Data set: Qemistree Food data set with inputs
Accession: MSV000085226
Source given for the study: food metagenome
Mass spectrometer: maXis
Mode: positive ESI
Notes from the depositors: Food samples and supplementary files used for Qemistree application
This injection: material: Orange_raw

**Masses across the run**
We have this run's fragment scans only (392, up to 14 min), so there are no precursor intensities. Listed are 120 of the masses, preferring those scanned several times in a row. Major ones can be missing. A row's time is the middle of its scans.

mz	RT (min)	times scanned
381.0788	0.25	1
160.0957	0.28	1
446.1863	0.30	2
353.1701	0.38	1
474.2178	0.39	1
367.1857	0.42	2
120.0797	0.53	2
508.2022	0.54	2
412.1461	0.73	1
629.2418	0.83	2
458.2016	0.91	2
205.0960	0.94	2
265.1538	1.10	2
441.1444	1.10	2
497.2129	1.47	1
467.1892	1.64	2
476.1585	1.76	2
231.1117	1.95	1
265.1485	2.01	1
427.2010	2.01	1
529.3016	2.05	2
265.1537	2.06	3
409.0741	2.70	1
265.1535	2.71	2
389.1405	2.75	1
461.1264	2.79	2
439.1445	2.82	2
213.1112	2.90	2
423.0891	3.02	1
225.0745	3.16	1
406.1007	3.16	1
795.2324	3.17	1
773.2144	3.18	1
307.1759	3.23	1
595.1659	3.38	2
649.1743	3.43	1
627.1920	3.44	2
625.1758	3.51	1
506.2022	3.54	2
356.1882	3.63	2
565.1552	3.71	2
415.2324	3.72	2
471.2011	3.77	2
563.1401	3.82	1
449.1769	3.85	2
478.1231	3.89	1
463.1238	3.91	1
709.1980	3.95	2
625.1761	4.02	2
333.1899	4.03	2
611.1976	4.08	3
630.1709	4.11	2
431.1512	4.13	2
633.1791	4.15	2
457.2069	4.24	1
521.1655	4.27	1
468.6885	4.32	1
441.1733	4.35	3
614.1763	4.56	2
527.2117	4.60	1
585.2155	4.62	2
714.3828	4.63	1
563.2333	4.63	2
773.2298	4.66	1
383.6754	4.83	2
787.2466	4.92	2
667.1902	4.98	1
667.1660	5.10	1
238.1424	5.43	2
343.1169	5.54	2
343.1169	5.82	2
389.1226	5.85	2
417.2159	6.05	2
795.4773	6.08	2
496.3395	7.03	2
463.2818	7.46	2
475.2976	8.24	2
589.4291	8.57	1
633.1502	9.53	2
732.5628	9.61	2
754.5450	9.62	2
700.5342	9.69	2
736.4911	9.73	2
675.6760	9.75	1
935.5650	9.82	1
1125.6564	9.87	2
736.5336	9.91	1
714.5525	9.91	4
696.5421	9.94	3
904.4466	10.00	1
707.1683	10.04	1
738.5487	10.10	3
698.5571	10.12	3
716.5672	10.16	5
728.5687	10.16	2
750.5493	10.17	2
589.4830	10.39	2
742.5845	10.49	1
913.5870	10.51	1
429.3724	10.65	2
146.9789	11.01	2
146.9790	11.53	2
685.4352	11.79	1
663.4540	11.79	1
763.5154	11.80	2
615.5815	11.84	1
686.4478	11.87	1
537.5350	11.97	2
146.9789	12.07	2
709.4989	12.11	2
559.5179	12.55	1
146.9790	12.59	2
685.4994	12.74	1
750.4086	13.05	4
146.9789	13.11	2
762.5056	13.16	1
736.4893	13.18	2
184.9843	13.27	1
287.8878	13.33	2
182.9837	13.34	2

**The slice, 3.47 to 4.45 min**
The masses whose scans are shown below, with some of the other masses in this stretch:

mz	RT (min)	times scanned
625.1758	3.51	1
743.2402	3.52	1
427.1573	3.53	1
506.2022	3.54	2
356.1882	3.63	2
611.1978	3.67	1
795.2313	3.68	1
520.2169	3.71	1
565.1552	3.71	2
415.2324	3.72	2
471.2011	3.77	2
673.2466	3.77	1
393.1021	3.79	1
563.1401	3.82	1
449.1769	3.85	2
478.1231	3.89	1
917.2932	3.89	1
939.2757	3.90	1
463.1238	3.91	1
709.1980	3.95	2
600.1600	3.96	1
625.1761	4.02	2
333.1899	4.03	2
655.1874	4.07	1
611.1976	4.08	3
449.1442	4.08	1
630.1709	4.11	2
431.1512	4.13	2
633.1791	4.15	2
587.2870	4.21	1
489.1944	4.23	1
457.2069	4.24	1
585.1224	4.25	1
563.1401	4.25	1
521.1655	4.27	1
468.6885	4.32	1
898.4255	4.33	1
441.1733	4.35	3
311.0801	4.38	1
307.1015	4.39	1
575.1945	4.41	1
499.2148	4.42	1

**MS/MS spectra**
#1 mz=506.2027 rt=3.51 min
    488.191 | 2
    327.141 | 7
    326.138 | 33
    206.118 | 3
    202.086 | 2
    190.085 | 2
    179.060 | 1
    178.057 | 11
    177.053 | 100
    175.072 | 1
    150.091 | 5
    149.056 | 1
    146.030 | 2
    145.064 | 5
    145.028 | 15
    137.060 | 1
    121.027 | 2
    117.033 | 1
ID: Ion C25H32NO10+, likely [M+H]+ of C25H31NO10; structure open. Class: Fatty Acyls.
Fragment ions:
  145.028 C9H5O2+
  145.064 C10H9O+
  150.091 C9H12NO+
  177.053 C10H9O3+
  326.138 C19H20NO4+

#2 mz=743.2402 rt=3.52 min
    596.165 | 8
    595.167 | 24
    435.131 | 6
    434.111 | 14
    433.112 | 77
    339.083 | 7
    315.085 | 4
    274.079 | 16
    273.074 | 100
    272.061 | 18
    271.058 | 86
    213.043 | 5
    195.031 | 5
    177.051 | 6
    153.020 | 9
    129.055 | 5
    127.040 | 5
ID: Ion C33H43O19+, likely [M+H]+ of C33H42O19; structure open. Class: Flavonoids.
Candidates for C33H42O19 [M+H]+, with the chance of each:
  CC1OC(OCC2OC(Oc3cc(O)c4c(c3)OC(c3ccc(OC5OC(CO)C(O)C(O)C5O)cc3)CC4=O)C(O)C(O)C2O)C(O)C(O)C1O 8%
  CC1OC(OC2C(Oc3cc(O)c4c(c3)OC(c3ccc(O)cc3)CC4=O)OC(COC3OC(CO)C(O)C(O)C3O)C(O)C2O)C(O)C(O)C1O (in silico) 8%
  CC1OC(OC2C(Oc3cc(O)c4c(c3)OC(c3ccc(O)cc3)CC4=O)OC(CO)C(O)C2O)C(O)C(O)C1OC1OC(CO)C(O)C(O)C1O 6%
  CC1OC(OC2C(Oc3cc(O)c4c(c3)OC(c3ccc(OC5OC(CO)C(O)C(O)C5O)cc3)CC4=O)OC(CO)C(O)C2O)C(O)C(O)C1O 4%
  not listed 74%
Fragment ions:
  129.055 C6H9O3+
  271.058 C15H11O5+
  273.074 C15H13O5+
  315.085 C17H15O6+
  339.083 C19H15O6+
  435.131 C14H27O15+
  595.167 C27H31O15+

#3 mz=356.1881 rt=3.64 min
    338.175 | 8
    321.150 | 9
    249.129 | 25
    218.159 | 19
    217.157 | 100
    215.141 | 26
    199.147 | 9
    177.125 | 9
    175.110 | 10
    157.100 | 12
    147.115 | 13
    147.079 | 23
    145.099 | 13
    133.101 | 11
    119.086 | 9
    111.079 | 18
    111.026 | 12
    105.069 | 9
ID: Composition C18H30NO4S+; not identified further.
Fragment ions:
  105.069 C8H9+
  111.026 C6H7S+
  111.079 C7H11O+
  119.086 C9H11+
  133.101 C10H13+
  145.099 C11H13+
  147.079 C10H11O+
  147.115 C11H15+
  157.100 C12H13+
  175.110 C12H15O+
  177.125 C12H17O+
  199.147 C15H19+
  215.141 C15H19O+
  217.157 C15H21O+
  249.129 C15H21OS+
  321.150 C18H25O3S+ (H2O + NH3 lost)
  338.175 C18H28NO3S+ (H2O lost)

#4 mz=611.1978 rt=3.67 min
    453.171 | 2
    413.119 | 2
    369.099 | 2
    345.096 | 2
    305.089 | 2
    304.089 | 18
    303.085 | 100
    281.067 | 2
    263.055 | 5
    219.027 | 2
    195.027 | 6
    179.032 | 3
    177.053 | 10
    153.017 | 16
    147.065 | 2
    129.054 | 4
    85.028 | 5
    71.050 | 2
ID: [M+H]+ of C28H34O15; a weak lead is Hesperidin, COc1ccc(C2CC(=O)c3c(O)cc(OC4OC(COC5OC(C)C(O)C(O)C5O)C(O)C(O)C4O)cc3O2)cc1O or something close to it. Class: Flavonoids.
Fragment ions:
  85.028 C4H5O2+
  129.054 C6H9O3+
  153.017 C7H5O4+
  177.053 C10H9O3+
  195.027 C9H7O5+
  263.055 C13H11O6+
  303.085 C16H15O6+

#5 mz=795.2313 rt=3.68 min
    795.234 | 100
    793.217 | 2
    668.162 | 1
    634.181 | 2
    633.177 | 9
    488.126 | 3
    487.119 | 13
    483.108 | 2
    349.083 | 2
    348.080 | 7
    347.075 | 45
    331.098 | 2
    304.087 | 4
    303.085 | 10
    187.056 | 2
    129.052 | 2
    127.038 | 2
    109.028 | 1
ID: Ion formula probably C34H44NaO20+.
Fragment ions:
  127.038 C6H7O3+
  347.075 C17H15O8+
  795.234 C34H44NaO20+ precursor

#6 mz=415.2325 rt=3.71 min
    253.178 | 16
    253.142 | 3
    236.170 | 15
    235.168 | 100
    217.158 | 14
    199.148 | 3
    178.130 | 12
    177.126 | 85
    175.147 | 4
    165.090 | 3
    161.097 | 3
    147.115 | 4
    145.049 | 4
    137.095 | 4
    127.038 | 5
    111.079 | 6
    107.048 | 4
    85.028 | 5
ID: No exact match. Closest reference: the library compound, CC(=O)CCC1=C(C)C(OC2OC(CO)C(O)C(O)C2O)C(O)CC1(C)C ([M+H]+ 389.2170), shifted by +26.0157 (+C2H2). So [M+H]+ of C21H34O8. The link is tentative.
Fragment ions:
  85.028 C4H5O2+
  111.079 C7H11O+
  127.038 C6H7O3+
  137.095 C9H13O+
  147.115 C11H15+
  165.090 C10H13O2+
  175.147 C13H19+
  177.126 C12H17O+
  199.148 C15H19+
  217.158 C15H21O+
  235.168 C15H23O2+
  253.178 C15H25O3+

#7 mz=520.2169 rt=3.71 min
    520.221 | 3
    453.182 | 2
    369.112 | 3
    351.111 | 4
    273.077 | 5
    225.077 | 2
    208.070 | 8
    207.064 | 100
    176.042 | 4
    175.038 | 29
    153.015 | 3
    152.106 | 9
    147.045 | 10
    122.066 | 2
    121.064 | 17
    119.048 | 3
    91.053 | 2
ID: Composition C26H34NO10+; not identified further.
Fragment ions:
  121.064 C8H9O+
  152.106 C9H14NO+
  175.038 C10H7O3+
  207.064 C11H11O4+

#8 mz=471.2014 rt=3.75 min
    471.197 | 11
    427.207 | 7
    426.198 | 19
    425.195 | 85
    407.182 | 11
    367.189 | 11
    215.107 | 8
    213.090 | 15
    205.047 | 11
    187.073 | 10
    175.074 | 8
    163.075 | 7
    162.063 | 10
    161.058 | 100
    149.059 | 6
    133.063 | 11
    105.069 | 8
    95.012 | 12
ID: C26H30O8, [M+H]+: Limonin or an isomer (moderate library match). c1occc1C1OC(=O)C2OC23C1(C)CCC1C24COC(=O)CC2OC(C)(C)C4CC(=O)C13C.
Fragment ions:
  95.012 C5H3O2+
  105.069 C8H9+
  133.063 C9H9O+
  149.059 C9H9O2+
  161.058 C10H9O2+
  163.075 C10H11O2+
  175.074 C11H11O2+
  187.073 C12H11O2+
  205.047 C11H9O4+
  213.090 C14H13O2+
  215.107 C14H15O2+
  367.189 C23H27O4+
  407.182 C25H27O5+ (CH2O2 + H2O lost)
  425.195 C25H29O6+ (CH2O2 lost)
  427.207 C25H31O6+ (CO2 lost)
  471.197 C26H31O8+ precursor

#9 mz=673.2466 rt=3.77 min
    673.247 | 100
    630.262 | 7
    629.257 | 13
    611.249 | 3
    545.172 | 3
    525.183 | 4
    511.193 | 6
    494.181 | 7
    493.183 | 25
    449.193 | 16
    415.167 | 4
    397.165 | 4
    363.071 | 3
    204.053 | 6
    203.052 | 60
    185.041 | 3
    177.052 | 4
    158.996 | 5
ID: [M+Na]+ of C32H42O14; a weak lead is CC1(C)OC2CC(=O)OCC23C1CC(=O)C1(C)C3CCC(C)(C(OC2OC(CO)C(O)C(O)C2O)c2ccoc2)C12OC2C(=O)O or something close to it. Class: Prenol lipids.
Fragment ions:
  185.041 C6H10NaO5+
  415.167 C21H28NaO7+
  629.257 C31H42NaO12+ (CO2 lost)
  673.247 C32H42NaO14+ precursor

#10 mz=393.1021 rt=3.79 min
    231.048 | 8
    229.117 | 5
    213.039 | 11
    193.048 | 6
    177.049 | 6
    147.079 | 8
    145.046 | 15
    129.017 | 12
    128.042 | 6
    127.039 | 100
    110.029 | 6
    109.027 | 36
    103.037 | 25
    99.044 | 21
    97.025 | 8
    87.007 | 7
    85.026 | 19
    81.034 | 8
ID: Composition C15H21O12+; not identified further.
Fragment ions:
  81.034 C5H5O+
  85.026 C4H5O2+
  87.007 C3H3O3+
  99.044 C5H7O2+
  103.037 C4H7O3+
  109.027 C6H5O2+
  127.039 C6H7O3+
  129.017 C5H5O4+
  147.079 C10H11O+
  193.048 C10H9O4+
  213.039 C9H9O6+
  231.048 C9H11O7+

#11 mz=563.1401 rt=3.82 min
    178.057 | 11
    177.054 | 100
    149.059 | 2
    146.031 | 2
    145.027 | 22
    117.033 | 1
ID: Ion formula probably C26H27O14+.
Candidates for C26H26O14 [M+H]+, with the chance of each:
  COc1cc(C=CC(=O)OC(C(=O)O)C(O)C(OC(=O)C=Cc2ccc(O)c(OC)c2)C(O)C(=O)O)ccc1O 18%
  COc1cc(C=CC(=O)OC(C(=O)O)C(O)C(O)C(OC(=O)C=Cc2ccc(O)c(OC)c2)C(=O)O)ccc1O (in silico) 9%
  not listed 73%
Fragment ions:
  145.027 C9H5O2+
  177.054 C10H9O3+

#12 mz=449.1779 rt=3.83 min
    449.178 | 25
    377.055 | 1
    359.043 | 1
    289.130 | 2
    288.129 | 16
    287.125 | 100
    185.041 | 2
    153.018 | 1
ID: Ion C21H30NaO9+, likely [M+Na]+ of C21H30O9; structure open.
Fragment ions:
  287.125 C15H20NaO4+
  449.178 C21H30NaO9+ precursor

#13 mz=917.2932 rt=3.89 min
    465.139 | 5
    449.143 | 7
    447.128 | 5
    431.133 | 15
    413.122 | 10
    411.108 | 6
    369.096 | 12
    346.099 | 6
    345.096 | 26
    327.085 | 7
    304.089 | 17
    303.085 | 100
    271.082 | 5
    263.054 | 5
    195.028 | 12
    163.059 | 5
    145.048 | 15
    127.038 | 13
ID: Composition C40H53O24+; not identified further.
Fragment ions:
  127.038 C6H7O3+
  145.048 C6H9O4+
  163.059 C6H11O5+
  195.028 C9H7O5+
  263.054 C13H11O6+
  271.082 C12H15O7+
  303.085 C16H15O6+
  327.085 C18H15O6+
  345.096 C18H17O7+
  369.096 C20H17O7+

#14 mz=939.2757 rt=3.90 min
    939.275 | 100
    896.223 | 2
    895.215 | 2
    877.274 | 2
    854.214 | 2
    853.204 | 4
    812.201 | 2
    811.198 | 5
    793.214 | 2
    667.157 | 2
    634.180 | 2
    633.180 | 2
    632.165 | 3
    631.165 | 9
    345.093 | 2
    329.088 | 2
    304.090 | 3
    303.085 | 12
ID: Ion C40H52NaO24+, likely [M+Na]+ of C40H52O24; structure open. Another ion of the same compound would help confirm this.
Fragment ions:
  303.085 C16H15O6+
  877.274 C39H50NaO21+ (CH2O3 lost)
  939.275 C40H52NaO24+ precursor

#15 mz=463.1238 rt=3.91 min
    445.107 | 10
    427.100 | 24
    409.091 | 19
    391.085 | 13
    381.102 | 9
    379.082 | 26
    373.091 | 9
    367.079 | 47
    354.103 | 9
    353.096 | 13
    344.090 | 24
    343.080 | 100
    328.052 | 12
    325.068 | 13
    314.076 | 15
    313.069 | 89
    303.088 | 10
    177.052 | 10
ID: Level 3: C22H22O11 | [M+H]+ | Isoscoparin or isomer | COc1cc(-c2cc(=O)c3c(O)c(C4OC(CO)C(O)C(O)C4O)c(O)cc3o2)ccc1O The isomer Swertiajaponin (COc1cc2oc(-c3ccc(O)c(O)c3)cc(=O)c2c(O)c1C1OC(CO)C(O)C(O)C1O) fits about as well.
Fragment ions:
  313.069 C17H13O6+
  325.068 C18H13O6+
  343.080 C18H15O7+
  367.079 C20H15O7+
  379.082 C21H15O7+
  409.091 C22H17O8+ (3 H2O lost)
  427.100 C22H19O9+ (2 H2O lost)
  445.107 C22H21O10+ (H2O lost)

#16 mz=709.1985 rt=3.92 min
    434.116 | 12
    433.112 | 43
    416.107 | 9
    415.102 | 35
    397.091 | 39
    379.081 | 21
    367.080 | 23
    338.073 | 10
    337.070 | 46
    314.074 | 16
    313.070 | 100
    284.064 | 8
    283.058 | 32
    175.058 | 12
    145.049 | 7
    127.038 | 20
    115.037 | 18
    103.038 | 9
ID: Ion formula probably C32H37O18+.
Fragment ions:
  103.038 C4H7O3+
  115.037 C5H7O3+
  127.038 C6H7O3+
  145.049 C6H9O4+
  175.058 C7H11O5+
  283.058 C16H11O5+
  313.070 C17H13O6+
  337.070 C19H13O6+
  367.080 C20H15O7+

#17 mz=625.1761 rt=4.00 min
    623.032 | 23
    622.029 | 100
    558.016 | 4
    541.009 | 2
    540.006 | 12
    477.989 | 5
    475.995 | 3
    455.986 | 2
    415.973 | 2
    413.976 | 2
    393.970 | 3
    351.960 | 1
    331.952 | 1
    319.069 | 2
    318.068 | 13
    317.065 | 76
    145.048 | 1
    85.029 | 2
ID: Composition C28H33O16+; not identified further. Much of the strong signal is not assigned to this ion.

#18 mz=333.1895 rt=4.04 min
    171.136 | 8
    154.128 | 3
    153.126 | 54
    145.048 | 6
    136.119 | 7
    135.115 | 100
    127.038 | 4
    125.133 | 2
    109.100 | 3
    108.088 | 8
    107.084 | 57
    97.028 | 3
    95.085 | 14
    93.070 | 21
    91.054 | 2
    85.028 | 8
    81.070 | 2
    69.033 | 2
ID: Ion C16H29O7+, likely [M+H]+ of C16H28O7; structure open.
Fragment ions:
  85.028 C4H5O2+
  93.070 C7H9+
  95.085 C7H11+
  107.084 C8H11+
  135.115 C10H15+
  145.048 C6H9O4+
  153.126 C10H17O+
  171.136 C10H19O2+

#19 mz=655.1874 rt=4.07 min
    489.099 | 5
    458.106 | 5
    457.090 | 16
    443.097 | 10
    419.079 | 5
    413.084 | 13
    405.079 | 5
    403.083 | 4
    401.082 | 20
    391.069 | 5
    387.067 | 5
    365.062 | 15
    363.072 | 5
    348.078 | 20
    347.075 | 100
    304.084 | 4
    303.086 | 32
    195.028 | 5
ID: Composition C29H35O17+; not identified further.
Fragment ions:
  195.028 C9H7O5+
  303.086 C16H15O6+
  347.075 C17H15O8+
  387.067 C19H15O9+
  391.069 C11H19O15+
  401.082 C20H17O9+
  403.083 C16H19O12+
  405.079 C19H17O10+
  413.084 C21H17O9+
  419.079 C16H19O13+
  457.090 C19H21O13+
  489.099 C23H21O12+

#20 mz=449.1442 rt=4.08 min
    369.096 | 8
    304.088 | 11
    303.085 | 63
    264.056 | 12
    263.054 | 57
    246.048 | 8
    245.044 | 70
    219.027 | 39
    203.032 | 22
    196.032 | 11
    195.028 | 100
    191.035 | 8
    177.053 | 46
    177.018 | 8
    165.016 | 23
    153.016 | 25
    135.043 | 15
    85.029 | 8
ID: Ion C22H25O10+, likely [M+H]+ of C22H24O10; structure open. Class: Flavonoids.
Fragment ions:
  85.029 C4H5O2+
  135.043 C8H7O2+
  153.016 C7H5O4+
  165.016 C8H5O4+
  177.018 C9H5O4+
  177.053 C10H9O3+
  195.028 C9H7O5+
  203.032 C11H7O4+
  219.027 C11H7O5+
  245.044 C13H9O5+
  263.054 C13H11O6+
  303.085 C16H15O6+
  369.096 C20H17O7+

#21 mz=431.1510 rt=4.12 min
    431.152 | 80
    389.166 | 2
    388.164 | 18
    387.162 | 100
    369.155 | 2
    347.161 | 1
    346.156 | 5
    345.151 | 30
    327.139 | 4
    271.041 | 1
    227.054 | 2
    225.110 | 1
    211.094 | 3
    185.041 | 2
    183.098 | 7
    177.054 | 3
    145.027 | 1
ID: Ion C17H28NaO11+, likely [M+Na]+ of C17H28O11; structure open.
Fragment ions:
  183.098 C8H16NaO3+
  387.162 C16H28NaO9+ (CO2 lost)
  431.152 C17H28NaO11+ precursor

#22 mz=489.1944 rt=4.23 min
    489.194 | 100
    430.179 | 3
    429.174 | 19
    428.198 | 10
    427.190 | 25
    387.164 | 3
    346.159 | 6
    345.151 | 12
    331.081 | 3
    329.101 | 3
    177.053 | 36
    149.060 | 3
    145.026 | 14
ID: Ion C20H34NaO12+, likely [M+Na]+ of C20H34O12; structure open.
Fragment ions:
  145.026 C7H6NaO2+
  149.060 C9H9O2+
  177.053 C10H9O3+
  387.164 C18H27O9+
  427.190 C19H32NaO9+ (CH2O3 lost)
  489.194 C20H34NaO12+ precursor

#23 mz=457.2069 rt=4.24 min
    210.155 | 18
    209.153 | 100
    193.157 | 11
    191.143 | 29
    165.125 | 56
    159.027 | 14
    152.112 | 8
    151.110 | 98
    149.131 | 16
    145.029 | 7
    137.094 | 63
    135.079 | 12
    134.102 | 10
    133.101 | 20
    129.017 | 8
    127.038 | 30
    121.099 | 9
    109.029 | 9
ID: Composition C22H33O10+; not identified further.
Fragment ions:
  121.099 C9H13+
  127.038 C6H7O3+
  129.017 C5H5O4+
  133.101 C10H13+
  135.079 C9H11O+
  137.094 C9H13O+
  145.029 C9H5O2+
  149.131 C11H17+
  151.110 C10H15O+
  159.027 C6H7O5+
  165.125 C11H17O+
  191.143 C13H19O+
  193.157 C13H21O+
  209.153 C13H21O2+

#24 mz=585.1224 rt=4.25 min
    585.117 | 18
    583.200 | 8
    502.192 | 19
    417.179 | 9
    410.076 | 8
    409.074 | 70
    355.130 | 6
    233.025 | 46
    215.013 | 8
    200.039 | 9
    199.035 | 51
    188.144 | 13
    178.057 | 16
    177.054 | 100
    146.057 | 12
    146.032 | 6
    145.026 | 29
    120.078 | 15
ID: Ion C26H26NaO14+, likely [M+Na]+ of C26H26O14; structure open. Class: Organooxygen compounds.
Candidates for C26H26O14 [M+Na]+, with the chance of each:
  COc1cc(C=CC(=O)OC(C(=O)O)C(O)C(OC(=O)C=Cc2ccc(O)c(OC)c2)C(O)C(=O)O)ccc1O 24%
  COc1cc(C=CC(=O)OC(C(=O)O)C(O)C(O)C(OC(=O)C=Cc2ccc(O)c(OC)c2)C(=O)O)ccc1O (in silico) 14%
  not listed 62%
Fragment ions:
  177.054 C10H9O3+
  199.035 C10H8NaO3+
  585.117 C26H26NaO14+ precursor

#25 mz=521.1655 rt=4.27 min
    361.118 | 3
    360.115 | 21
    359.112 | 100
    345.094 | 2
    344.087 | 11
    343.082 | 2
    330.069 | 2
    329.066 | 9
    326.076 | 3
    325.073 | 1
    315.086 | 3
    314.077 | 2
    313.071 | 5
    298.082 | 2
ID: Ion C25H29O12+, likely [M+H]+ of C25H28O12; structure open.
Fragment ions:
  313.071 C17H13O6+
  359.112 C19H19O7+

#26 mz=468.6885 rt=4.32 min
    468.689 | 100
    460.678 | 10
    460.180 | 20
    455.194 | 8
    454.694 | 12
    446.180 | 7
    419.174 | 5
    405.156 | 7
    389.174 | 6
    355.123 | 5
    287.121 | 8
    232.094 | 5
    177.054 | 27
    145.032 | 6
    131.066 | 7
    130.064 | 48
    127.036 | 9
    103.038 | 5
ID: Small ions: 130.064 C9H8N+, 103.038 C4H7O3+. No confident formula. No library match.

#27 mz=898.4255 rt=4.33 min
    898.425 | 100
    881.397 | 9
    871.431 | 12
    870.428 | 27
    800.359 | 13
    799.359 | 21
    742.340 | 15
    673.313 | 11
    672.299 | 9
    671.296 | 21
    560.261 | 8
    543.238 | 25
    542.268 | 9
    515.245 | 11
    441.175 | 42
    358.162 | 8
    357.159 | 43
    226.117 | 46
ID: Mass differences fit NH3 to 881.397, CO to 870.428. No confident formula. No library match.

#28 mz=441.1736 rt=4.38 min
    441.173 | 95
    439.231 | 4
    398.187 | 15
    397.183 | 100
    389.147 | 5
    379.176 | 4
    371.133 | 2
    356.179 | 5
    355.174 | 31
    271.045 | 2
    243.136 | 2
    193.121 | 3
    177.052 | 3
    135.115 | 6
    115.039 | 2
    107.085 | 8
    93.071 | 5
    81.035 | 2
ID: Ion C19H30NaO10+, likely [M+Na]+ of C19H30O10; structure open.
Fragment ions:
  107.085 C8H11+
  135.115 C10H15+
  355.174 C18H27O7+ (CH3NaO3 lost)
  397.183 C18H30NaO8+ (CO2 lost)
  441.173 C19H30NaO10+ precursor

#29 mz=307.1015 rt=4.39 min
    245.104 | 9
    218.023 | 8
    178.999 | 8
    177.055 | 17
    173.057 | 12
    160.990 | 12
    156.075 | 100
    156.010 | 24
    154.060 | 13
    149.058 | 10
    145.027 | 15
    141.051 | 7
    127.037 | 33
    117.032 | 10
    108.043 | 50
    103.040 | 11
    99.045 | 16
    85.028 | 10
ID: Mass differences fit C6H12O6 to 127.037. Small ions: 99.045 C5H7O2+, 85.028 C4H5O2+. No confident formula. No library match.

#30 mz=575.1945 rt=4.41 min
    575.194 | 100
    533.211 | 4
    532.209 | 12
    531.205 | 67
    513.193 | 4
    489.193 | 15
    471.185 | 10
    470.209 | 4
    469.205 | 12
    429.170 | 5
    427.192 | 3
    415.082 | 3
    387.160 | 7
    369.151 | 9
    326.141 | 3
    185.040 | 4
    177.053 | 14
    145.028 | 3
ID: Ion C23H36NaO15+, likely [M+Na]+ of C23H36O15; structure open.
Fragment ions:
  145.028 C9H5O2+
  177.053 C10H9O3+
  185.040 C6H10NaO5+
  415.082 C15H20NaO12+
  469.205 C21H34NaO10+
  513.193 C22H34NaO12+ (CH2O3 lost)
  531.205 C22H36NaO13+ (CO2 lost)
  575.194 C23H36NaO15+ precursor

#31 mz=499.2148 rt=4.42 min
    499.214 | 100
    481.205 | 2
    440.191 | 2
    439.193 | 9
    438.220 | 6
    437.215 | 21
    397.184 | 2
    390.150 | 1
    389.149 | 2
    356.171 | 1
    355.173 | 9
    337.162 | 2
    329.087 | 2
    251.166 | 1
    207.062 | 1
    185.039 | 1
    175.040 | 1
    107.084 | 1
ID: Ion C22H36NaO11+, likely [M+Na]+ of C22H36O11; structure open.
Candidates for C22H36O11 [M+Na]+, with the chance of each:
  CC(O)(CC(=O)O)CC(=O)OCC1OC(OC2CC3C(O)CC2(C)C3(C)C)C(O)C(O)C1O 21%
  not listed 79%
Fragment ions:
  107.084 C8H11+
  185.039 C6H10NaO5+
  329.087 C14H17O9+
  437.215 C21H34NaO8+ (CH2O3 lost)
  481.205 C22H34NaO10+ (H2O lost)
  499.214 C22H36NaO11+ precursor

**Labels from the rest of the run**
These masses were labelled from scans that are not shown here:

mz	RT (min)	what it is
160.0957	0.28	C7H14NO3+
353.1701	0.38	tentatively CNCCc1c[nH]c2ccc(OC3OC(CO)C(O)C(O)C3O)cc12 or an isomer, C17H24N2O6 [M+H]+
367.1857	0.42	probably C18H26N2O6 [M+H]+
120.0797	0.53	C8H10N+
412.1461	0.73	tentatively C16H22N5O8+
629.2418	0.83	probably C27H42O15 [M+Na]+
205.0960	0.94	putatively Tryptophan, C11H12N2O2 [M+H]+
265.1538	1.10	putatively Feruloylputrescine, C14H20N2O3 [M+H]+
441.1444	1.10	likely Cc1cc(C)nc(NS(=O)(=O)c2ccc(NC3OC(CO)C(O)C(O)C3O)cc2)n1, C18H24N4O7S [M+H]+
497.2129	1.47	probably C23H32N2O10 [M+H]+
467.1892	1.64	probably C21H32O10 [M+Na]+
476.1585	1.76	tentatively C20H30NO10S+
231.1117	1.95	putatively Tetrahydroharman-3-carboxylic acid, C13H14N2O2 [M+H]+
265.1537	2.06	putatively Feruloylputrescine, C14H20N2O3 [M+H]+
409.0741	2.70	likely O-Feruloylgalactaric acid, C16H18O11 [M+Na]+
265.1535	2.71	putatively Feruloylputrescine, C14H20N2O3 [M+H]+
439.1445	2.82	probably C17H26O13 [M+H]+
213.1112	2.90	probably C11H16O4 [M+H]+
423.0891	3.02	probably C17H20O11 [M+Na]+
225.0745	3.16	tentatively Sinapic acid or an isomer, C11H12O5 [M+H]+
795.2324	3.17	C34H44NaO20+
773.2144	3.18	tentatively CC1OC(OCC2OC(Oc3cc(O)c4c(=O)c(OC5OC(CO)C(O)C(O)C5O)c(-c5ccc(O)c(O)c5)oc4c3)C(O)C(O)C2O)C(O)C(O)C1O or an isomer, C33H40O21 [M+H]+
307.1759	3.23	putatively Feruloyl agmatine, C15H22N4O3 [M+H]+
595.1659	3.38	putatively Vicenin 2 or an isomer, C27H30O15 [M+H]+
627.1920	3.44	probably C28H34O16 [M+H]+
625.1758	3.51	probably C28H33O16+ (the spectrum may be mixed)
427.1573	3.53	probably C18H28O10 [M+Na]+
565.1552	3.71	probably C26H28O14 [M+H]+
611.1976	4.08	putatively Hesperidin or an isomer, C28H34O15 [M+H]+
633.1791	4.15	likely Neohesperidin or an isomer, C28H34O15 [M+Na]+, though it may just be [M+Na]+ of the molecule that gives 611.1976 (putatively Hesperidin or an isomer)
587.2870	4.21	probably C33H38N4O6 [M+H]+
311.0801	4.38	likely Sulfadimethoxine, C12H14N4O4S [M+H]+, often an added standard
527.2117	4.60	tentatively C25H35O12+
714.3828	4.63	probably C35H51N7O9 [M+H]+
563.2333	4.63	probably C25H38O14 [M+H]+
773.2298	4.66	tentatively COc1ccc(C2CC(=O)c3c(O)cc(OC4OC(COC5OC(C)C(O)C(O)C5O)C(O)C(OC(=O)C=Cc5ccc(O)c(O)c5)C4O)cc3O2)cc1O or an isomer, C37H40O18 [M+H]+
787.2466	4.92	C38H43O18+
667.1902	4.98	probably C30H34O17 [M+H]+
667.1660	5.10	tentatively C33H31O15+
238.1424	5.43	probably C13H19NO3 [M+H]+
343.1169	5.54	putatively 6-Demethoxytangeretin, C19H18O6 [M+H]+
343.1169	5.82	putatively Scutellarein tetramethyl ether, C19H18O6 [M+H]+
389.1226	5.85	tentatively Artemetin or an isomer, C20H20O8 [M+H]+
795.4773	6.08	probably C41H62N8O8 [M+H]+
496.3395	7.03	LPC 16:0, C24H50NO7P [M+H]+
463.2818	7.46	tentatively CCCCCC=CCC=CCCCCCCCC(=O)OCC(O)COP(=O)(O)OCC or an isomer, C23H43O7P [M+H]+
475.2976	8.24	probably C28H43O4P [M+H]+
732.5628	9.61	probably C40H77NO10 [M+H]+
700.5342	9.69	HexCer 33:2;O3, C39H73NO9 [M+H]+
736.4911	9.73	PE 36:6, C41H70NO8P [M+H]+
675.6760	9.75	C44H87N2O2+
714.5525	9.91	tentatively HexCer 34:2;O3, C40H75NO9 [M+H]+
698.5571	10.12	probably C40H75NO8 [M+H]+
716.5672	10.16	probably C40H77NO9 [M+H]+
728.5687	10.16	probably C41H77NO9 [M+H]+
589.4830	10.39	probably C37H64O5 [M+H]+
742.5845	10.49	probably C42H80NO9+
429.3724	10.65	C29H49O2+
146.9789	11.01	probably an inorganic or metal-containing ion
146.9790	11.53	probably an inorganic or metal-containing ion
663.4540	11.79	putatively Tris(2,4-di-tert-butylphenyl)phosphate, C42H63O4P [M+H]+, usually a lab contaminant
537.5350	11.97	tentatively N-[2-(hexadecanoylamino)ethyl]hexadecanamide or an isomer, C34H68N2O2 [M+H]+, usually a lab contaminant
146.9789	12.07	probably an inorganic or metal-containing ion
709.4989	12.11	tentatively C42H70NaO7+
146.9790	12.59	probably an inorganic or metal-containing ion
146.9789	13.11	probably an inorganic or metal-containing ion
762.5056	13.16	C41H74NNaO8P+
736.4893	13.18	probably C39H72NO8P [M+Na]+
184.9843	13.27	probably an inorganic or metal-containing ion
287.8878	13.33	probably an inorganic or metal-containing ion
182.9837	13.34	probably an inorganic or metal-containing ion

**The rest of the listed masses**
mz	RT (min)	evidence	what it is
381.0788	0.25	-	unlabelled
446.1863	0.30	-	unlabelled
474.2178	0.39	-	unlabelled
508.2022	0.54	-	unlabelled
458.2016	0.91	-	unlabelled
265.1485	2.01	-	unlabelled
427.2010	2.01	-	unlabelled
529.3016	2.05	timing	probably [2M+H]+ of the molecule that gives 265.1537 (putatively Feruloylputrescine)
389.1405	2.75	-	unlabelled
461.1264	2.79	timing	probably [M+Na]+ of the molecule that gives 439.1445 (C17H26O13)
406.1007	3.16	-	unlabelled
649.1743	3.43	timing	probably [M+Na]+ of the molecule that gives 627.1920 (C28H34O16)
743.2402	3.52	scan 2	probably C33H42O19 [M+H]+
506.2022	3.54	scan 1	probably C25H31NO10 [M+H]+
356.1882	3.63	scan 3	C18H30NO4S+
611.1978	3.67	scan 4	tentatively Hesperidin or an isomer, C28H34O15 [M+H]+
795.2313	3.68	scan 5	tentatively C34H44NaO20+
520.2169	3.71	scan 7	C26H34NO10+
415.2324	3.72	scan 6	probably C21H34O8 [M+H]+
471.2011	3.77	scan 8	tentatively Limonin or an isomer, C26H30O8 [M+H]+
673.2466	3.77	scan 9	tentatively CC1(C)OC2CC(=O)OCC23C1CC(=O)C1(C)C3CCC(C)(C(OC2OC(CO)C(O)C(O)C2O)c2ccoc2)C12OC2C(=O)O or an isomer, C32H42O14 [M+Na]+
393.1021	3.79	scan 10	C15H21O12+
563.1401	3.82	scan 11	tentatively C26H27O14+
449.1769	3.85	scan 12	probably C21H30O9 [M+Na]+
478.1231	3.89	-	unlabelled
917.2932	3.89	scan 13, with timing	probably [M+H]+ of the molecule that gives 939.2757 (C40H52O24)
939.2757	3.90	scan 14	probably C40H52O24 [M+Na]+
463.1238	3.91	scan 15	tentatively Isoscoparin or an isomer, C22H22O11 [M+H]+
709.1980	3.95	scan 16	tentatively C32H37O18+
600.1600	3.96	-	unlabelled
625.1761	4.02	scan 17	probably C28H33O16+ (the spectrum may be mixed)
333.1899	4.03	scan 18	probably C16H28O7 [M+H]+
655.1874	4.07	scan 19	C29H35O17+
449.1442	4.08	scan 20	probably C22H24O10 [M+H]+
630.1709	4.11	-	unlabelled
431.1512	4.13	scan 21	probably C17H28O11 [M+Na]+
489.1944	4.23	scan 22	probably C20H34O12 [M+Na]+
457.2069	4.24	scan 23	C22H33O10+
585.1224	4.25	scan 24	probably C26H26O14 [M+Na]+
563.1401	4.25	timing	probably [M+H]+ of the molecule that gives 585.1224 (C26H26O14)
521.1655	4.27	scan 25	probably C25H28O12 [M+H]+
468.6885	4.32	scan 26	unlabelled
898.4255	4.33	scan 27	unlabelled
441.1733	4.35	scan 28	probably C19H30O10 [M+Na]+
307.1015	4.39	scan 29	unlabelled
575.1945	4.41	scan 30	probably C23H36O15 [M+Na]+
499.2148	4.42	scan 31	probably C22H36O11 [M+Na]+
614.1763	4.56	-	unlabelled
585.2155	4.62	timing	probably [M+Na]+ of the molecule that gives 563.2333 (C25H38O14)
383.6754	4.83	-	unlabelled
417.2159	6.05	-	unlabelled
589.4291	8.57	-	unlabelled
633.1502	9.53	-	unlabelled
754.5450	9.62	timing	probably [M+Na]+ of the molecule that gives 732.5628 (C40H77NO10)
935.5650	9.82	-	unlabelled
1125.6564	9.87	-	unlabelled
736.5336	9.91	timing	probably [M+Na]+ of the molecule that gives 714.5525 (tentatively HexCer 34:2;O3)
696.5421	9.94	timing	probably [M+H-H2O]+ of the molecule that gives 714.5525 (tentatively HexCer 34:2;O3)
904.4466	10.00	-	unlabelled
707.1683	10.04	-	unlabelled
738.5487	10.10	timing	probably [M+Na]+ of the molecule that gives 716.5672 (C40H77NO9)
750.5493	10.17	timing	probably [M+Na]+ of the molecule that gives 728.5687 (C41H77NO9)
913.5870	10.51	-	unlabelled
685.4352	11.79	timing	probably [M+Na]+ of the molecule that gives 663.4540 (putatively Tris(2,4-di-tert-butylphenyl)phosphate), usually a lab contaminant
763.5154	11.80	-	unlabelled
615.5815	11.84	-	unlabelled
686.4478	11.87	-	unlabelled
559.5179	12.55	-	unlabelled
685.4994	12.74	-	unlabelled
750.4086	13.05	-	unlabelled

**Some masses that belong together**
- At 2.06 min, 2 masses probably come from one molecule, putatively Feruloylputrescine (C14H20N2O3): 265.1537 [M+H]+ and 529.3016 [2M+H]+.
- At 2.82 min, 2 masses probably come from one molecule, C17H26O13: 439.1445 [M+H]+ and 461.1264 [M+Na]+.
- At 3.44 min, 2 masses probably come from one molecule, C28H34O16: 627.1920 [M+H]+ and 649.1743 [M+Na]+.
- At 3.90 min, 2 masses probably come from one molecule, C40H52O24: 939.2757 [M+Na]+ and 917.2932 [M+H]+.
- At 4.25 min, 2 masses probably come from one molecule, C26H26O14: 585.1224 [M+Na]+ and 563.1401 [M+H]+.
- At 4.63 min, 2 masses probably come from one molecule, C25H38O14: 563.2333 [M+H]+ and 585.2155 [M+Na]+.
- At 9.61 min, 2 masses probably come from one molecule, C40H77NO10: 732.5628 [M+H]+ and 754.5450 [M+Na]+.
- At 9.91 min, 3 masses probably come from one molecule, tentatively HexCer 34:2;O3 (C40H75NO9): 714.5525 [M+H]+, 736.5336 [M+Na]+ and 696.5421 [M+H-H2O]+.
- At 10.16 min, 2 masses probably come from one molecule, C40H77NO9: 716.5672 [M+H]+ and 738.5487 [M+Na]+.
- At 10.16 min, 2 masses probably come from one molecule, C41H77NO9: 728.5687 [M+H]+ and 750.5493 [M+Na]+.
- At 11.79 min, 2 masses probably come from one molecule, putatively Tris(2,4-di-tert-butylphenyl)phosphate (C42H63O4P), usually a lab contaminant: 663.4540 [M+H]+ and 685.4352 [M+Na]+.